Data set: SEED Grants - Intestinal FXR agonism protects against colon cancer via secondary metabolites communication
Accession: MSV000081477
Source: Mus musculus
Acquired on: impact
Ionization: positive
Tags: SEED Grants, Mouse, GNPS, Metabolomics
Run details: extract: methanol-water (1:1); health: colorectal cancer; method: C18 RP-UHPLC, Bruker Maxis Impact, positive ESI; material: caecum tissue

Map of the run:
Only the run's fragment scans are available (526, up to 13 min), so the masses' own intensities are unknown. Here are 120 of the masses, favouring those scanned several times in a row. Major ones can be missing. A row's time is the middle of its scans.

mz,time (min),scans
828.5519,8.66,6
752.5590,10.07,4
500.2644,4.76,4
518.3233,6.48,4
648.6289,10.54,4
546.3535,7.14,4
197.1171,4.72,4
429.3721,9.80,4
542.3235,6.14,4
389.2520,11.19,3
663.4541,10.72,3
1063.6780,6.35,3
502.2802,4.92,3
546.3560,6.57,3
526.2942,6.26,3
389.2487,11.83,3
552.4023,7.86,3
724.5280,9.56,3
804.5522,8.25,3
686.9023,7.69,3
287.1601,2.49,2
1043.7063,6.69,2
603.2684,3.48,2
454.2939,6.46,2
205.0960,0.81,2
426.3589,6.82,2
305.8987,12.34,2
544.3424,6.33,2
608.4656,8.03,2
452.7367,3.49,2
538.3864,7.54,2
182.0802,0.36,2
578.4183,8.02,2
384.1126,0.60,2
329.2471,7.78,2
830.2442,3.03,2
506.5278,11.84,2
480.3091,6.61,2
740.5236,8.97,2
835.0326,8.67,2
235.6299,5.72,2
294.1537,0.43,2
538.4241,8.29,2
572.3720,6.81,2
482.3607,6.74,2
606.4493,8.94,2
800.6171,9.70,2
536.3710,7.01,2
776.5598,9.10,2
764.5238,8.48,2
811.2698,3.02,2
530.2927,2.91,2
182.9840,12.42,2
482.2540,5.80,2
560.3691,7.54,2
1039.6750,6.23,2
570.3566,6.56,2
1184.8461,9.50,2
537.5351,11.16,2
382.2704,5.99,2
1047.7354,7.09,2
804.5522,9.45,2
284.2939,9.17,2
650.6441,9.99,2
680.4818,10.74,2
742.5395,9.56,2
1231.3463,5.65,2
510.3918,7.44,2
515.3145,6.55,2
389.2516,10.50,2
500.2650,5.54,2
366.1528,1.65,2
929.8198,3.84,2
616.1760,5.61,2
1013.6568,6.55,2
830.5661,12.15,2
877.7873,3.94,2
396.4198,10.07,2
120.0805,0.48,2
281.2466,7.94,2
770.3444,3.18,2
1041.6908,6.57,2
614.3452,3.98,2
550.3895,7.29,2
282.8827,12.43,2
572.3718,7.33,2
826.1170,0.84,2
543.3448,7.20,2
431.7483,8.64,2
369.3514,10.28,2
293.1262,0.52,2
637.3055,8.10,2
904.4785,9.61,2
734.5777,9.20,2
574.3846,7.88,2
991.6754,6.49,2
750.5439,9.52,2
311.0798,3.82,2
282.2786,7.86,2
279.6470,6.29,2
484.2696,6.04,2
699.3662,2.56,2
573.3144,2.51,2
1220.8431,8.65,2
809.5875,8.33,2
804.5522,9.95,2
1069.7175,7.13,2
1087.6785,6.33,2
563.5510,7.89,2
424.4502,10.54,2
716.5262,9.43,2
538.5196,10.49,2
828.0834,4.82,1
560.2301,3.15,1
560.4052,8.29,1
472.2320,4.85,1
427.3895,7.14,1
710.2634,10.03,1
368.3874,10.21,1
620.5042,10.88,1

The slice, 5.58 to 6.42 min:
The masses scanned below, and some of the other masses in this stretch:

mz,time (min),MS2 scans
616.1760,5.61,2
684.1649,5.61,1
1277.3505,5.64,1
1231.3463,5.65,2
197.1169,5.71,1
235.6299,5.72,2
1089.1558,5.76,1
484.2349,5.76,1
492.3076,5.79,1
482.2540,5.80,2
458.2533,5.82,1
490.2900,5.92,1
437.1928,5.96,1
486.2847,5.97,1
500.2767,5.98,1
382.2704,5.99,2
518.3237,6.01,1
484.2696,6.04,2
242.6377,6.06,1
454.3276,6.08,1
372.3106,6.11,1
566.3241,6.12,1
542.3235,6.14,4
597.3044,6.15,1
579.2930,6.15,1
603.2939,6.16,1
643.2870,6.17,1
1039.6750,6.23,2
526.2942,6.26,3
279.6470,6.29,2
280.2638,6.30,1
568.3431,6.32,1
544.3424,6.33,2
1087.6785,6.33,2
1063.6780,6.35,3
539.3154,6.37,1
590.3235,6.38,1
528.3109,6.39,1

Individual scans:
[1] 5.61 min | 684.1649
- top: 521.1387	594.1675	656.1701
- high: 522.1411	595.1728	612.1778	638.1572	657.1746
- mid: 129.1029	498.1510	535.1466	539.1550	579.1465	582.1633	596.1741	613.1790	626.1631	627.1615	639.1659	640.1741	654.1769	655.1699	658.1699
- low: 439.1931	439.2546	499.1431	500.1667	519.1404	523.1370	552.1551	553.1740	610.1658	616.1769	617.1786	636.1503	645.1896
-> Losses from the precursor: CO to 656.1701, CH2O2 to 638.1572. Ranked ion formulas (unconfirmed): C22H38NO21S+, score 0.39.

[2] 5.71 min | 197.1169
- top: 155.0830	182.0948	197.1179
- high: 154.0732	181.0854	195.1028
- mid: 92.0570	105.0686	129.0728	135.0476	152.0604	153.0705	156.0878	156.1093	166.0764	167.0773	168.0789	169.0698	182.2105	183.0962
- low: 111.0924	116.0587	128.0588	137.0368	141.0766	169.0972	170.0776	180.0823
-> Tentative composition C14H14N+. What was isolated is the M+1 isotope of that ion.

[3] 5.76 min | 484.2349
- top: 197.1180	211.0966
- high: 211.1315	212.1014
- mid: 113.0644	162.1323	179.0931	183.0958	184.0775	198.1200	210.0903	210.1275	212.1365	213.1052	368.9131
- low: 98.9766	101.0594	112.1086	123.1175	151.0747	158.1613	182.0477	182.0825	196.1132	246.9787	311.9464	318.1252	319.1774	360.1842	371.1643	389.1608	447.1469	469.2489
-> Likely formula C28H29N5O3 ([M+H]+, ion C28H30N5O3+). This scan alone may not settle the call. (p = 0.74).
Peaks: 179.0931 C8H11N4O+; 197.1180 C11H17O3+; 210.0903 C14H12NO+; 210.1275 C15H16N+; 211.0966 C12H11N4+; 211.1315 C12H19O3+

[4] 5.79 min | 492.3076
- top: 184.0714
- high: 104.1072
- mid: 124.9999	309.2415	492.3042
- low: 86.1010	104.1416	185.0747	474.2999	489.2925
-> Lipid: LPC 16:2 (C24H46NO7P, [M+H]+). The chain is known only by its carbons and double bonds.
Peaks: 104.1072 C5H14NO+; 124.9999 C2H6O4P+; 309.2415 C19H33O3+; 492.3042 precursor

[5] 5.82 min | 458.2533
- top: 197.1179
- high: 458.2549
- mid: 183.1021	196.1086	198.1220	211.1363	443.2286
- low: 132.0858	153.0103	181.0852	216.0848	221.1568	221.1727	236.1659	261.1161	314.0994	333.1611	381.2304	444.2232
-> Tentative composition C26H36NO6+. This scan alone may not settle the call. (p = 0.75).
Peaks: 183.1021 C10H15O3+; 197.1179 C11H17O3+; 458.2549 precursor

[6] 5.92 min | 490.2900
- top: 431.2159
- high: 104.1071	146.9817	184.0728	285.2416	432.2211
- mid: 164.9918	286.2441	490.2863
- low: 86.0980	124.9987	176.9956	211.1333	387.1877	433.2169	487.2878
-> Level 3: C22H46NO7P | [M+Na]+ | LPC 14:0 or isomer.
Peaks: 104.1071 C5H14NO+; 146.9817 C2H5NaO4P+; 285.2416 C17H33O3+; 387.1877 C17H33NaO6P+; 431.2159 C19H37NaO7P+

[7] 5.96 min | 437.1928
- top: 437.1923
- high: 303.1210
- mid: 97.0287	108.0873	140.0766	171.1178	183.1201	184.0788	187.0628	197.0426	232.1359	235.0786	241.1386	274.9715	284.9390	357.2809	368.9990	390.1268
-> Tentative composition C24H30NaO6+. This scan alone may not settle the call.

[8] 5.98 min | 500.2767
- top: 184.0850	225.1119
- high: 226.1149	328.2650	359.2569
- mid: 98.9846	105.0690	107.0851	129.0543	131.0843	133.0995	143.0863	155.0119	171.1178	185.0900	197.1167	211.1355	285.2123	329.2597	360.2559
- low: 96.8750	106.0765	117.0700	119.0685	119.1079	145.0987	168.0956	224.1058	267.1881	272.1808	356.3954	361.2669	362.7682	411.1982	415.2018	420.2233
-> Likely the lipid LPE 20:5 (C25H42NO7P, [M+H]+). This scan alone may not settle the call. (p = 0.71).
Peaks: 98.9846 H4O4P+; 105.0690 C8H9+; 107.0851 C8H11+; 129.0543 C6H9O3+; 131.0843 C10H11+; 143.0863 C11H11+; 171.1178 C13H15+; 197.1167 C11H17O3+; 225.1119 C12H17O4+; 328.2650 C22H34NO+; 359.2569 C23H35O3+

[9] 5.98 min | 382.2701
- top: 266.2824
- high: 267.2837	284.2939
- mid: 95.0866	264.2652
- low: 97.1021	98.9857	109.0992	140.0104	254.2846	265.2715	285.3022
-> Ion formula C18H41NO5P+; adduct and structure open.

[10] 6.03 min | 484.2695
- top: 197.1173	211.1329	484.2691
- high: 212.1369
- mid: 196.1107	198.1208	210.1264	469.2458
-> Tentative composition C21H43NO9P+. This scan alone may not settle the call. (p = 0.75).
Peaks: 197.1173 C11H17O3+; 211.1329 C12H19O3+; 484.2691 precursor

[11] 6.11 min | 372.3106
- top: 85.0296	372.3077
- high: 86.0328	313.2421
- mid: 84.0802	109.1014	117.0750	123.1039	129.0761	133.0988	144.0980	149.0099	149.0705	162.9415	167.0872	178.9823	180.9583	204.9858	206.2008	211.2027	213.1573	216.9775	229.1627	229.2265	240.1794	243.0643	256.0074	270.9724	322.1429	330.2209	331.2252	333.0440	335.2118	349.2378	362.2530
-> Ion formula C21H42NO4+; adduct and structure open.

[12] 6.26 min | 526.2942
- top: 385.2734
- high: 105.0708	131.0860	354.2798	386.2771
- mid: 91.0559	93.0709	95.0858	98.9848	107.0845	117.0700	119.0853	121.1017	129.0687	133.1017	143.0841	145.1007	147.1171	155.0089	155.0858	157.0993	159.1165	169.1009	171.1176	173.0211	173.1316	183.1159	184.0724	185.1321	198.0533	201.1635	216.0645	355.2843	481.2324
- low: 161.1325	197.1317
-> Ion formula C27H45NO7P+; adduct and structure open. (p = 1.00). Likely class: Glycerophospholipids.
Peaks: 93.0709 C7H9+; 95.0858 C7H11+; 98.9848 H4O4P+; 105.0708 C8H9+; 107.0845 C8H11+; 117.0700 C9H9+; 119.0853 C9H11+; 121.1017 C9H13+; 129.0687 C10H9+; 131.0860 C10H11+; 133.1017 C10H13+; 143.0841 C11H11+; 145.1007 C11H13+; 147.1171 C11H15+; 155.0089 C3H8O5P+; 155.0858 C12H11+; 159.1165 C12H15+; 169.1009 C13H13+; 171.1176 C13H15+; 173.0211 C3H10O6P+; 173.1316 C13H17+; 183.1159 C14H15+; 185.1321 C14H17+; 201.1635 C15H21+; 354.2798 C24H36NO+; 385.2734 C25H37O3+; 481.2324 C25H38O7P+

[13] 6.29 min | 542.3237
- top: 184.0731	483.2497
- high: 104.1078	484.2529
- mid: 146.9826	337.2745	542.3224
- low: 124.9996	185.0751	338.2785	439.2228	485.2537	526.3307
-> Likely formula C26H50NO7P ([M+Na]+, ion C26H50NNaO7P+). (p = 0.98). Likely class: Glycerophospholipids.
Peaks: 104.1078 C5H14NO+; 337.2745 C21H37O3+; 483.2497 C23H41NaO7P+; 542.3224 precursor

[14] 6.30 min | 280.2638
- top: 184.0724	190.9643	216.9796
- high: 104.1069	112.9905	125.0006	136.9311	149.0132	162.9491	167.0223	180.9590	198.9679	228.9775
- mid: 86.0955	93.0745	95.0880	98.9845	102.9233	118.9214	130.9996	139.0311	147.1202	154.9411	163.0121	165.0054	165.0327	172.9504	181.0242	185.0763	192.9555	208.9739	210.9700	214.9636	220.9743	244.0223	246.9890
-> By mass alone: 104.1069 C5H14NO+, 86.0955 C5H12N+. Possible markers: 104.1069 (choline).

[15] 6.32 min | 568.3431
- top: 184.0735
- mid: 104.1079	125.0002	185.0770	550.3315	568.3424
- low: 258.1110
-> C30H50NO7P, seen as [M+H]+: LPC 22:6. The chain is known only by its carbons and double bonds. Belongs to lysophosphatidylcholine.
Peaks: 104.1079 C5H14NO+; 125.0002 C2H6O4P+; 550.3315 C30H49NO6P+; 568.3424 precursor

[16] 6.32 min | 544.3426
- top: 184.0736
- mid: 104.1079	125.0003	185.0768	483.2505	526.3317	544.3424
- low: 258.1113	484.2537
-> Lipid: LPC 20:4 (C28H50NO7P, [M+H]+). The chain is known only by its carbons and double bonds.
Peaks: 104.1079 C5H14NO+; 125.0003 C2H6O4P+; 526.3317 C28H49NO6P+; 544.3424 precursor

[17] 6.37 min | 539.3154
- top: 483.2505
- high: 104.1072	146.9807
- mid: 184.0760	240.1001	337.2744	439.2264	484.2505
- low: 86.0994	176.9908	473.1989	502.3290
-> Losses from the precursor: C4H8 to 483.2505. By mass alone: 104.1072 C5H14NO+. Possible markers: 104.1072 (choline).

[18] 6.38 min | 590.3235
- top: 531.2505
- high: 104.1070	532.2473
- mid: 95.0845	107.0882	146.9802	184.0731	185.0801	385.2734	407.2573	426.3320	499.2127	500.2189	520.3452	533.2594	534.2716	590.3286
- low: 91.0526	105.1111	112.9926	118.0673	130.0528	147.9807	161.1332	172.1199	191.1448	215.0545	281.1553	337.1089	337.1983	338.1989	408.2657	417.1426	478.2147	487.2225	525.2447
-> Appears at about the same time as scan 15, and the two masses fit one molecule, C30H50NO7P, as [M+H]+ there and [M+Na]+ here. Tentatively the lipid LPC 22:6 (C30H50NO7P, [M+Na]+). (p = 0.59).
Peaks: 95.0845 C7H11+; 104.1070 C5H14NO+; 146.9802 C2H5NaO4P+; 185.0801 C9H13O4+; 426.3320 C26H45NNaO2+; 531.2505 C27H41NaO7P+; 533.2594 C27H43NaO7P+

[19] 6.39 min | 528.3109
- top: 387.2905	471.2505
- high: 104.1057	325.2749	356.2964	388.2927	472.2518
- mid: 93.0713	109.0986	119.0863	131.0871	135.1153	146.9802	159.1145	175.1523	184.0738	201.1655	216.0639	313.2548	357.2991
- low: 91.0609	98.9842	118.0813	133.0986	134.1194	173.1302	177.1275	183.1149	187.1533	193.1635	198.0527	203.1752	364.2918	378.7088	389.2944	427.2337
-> Ion formula C27H47NO7P+; adduct and structure open. (p = 0.99). Likely class: Glycerophospholipids.
Peaks: 104.1057 C5H14NO+; 119.0863 C9H11+; 135.1153 C10H15+; 325.2749 C20H37O3+; 356.2964 C24H38NO+; 387.2905 C25H39O3+; 471.2505 C24H40O7P+

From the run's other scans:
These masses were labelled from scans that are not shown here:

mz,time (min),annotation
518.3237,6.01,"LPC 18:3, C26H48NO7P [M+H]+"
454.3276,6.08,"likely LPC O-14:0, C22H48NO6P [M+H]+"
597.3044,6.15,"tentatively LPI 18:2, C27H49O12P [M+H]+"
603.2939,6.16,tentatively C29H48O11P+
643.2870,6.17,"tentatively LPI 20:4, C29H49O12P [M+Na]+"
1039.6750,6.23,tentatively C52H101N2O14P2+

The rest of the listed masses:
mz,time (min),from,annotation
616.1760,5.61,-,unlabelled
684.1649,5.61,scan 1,unlabelled
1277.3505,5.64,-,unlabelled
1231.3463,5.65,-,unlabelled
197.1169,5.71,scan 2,perhaps an isotope peak of C14H14N+
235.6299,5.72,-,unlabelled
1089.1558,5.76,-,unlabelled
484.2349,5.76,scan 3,probably C28H29N5O3 [M+H]+
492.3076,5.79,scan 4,"LPC 16:2, C24H46NO7P [M+H]+"
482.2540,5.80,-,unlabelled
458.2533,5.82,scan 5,tentatively C26H36NO6+
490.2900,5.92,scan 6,"tentatively LPC 14:0 or an isomer, C22H46NO7P [M+Na]+"
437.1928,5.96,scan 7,tentatively C24H30NaO6+
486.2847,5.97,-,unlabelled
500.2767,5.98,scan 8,"likely LPE 20:5, C25H42NO7P [M+H]+"
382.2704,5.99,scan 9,probably C18H41NO5P+
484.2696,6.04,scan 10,tentatively C21H43NO9P+
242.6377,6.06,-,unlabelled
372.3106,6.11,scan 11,probably C21H42NO4+
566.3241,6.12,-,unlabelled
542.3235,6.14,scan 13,probably C26H50NO7P [M+Na]+
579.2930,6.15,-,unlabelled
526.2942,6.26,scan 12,C27H45NO7P+
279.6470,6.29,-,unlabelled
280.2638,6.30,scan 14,unlabelled
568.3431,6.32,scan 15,"putatively LPC 22:6, C30H50NO7P [M+H]+"
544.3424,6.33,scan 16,"LPC 20:4, C28H50NO7P [M+H]+"
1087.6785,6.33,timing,probably [2M+H]+ of the molecule that gives 544.3424 (LPC 20:4)
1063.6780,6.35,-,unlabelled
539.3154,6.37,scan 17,unlabelled
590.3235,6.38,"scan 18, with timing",probably [M+Na]+ of the molecule that gives 568.3431 (putatively LPC 22:6)
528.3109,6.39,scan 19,C27H47NO7P+

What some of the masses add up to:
- At 6.32 min, 2 masses probably come from one molecule, putatively LPC 22:6 (C30H50NO7P): 568.3431 [M+H]+ and 590.3235 [M+Na]+.
- At 6.33 min, 2 masses probably come from one molecule, LPC 20:4 (C28H50NO7P): 544.3424 [M+H]+ and 1087.6785 [2M+H]+.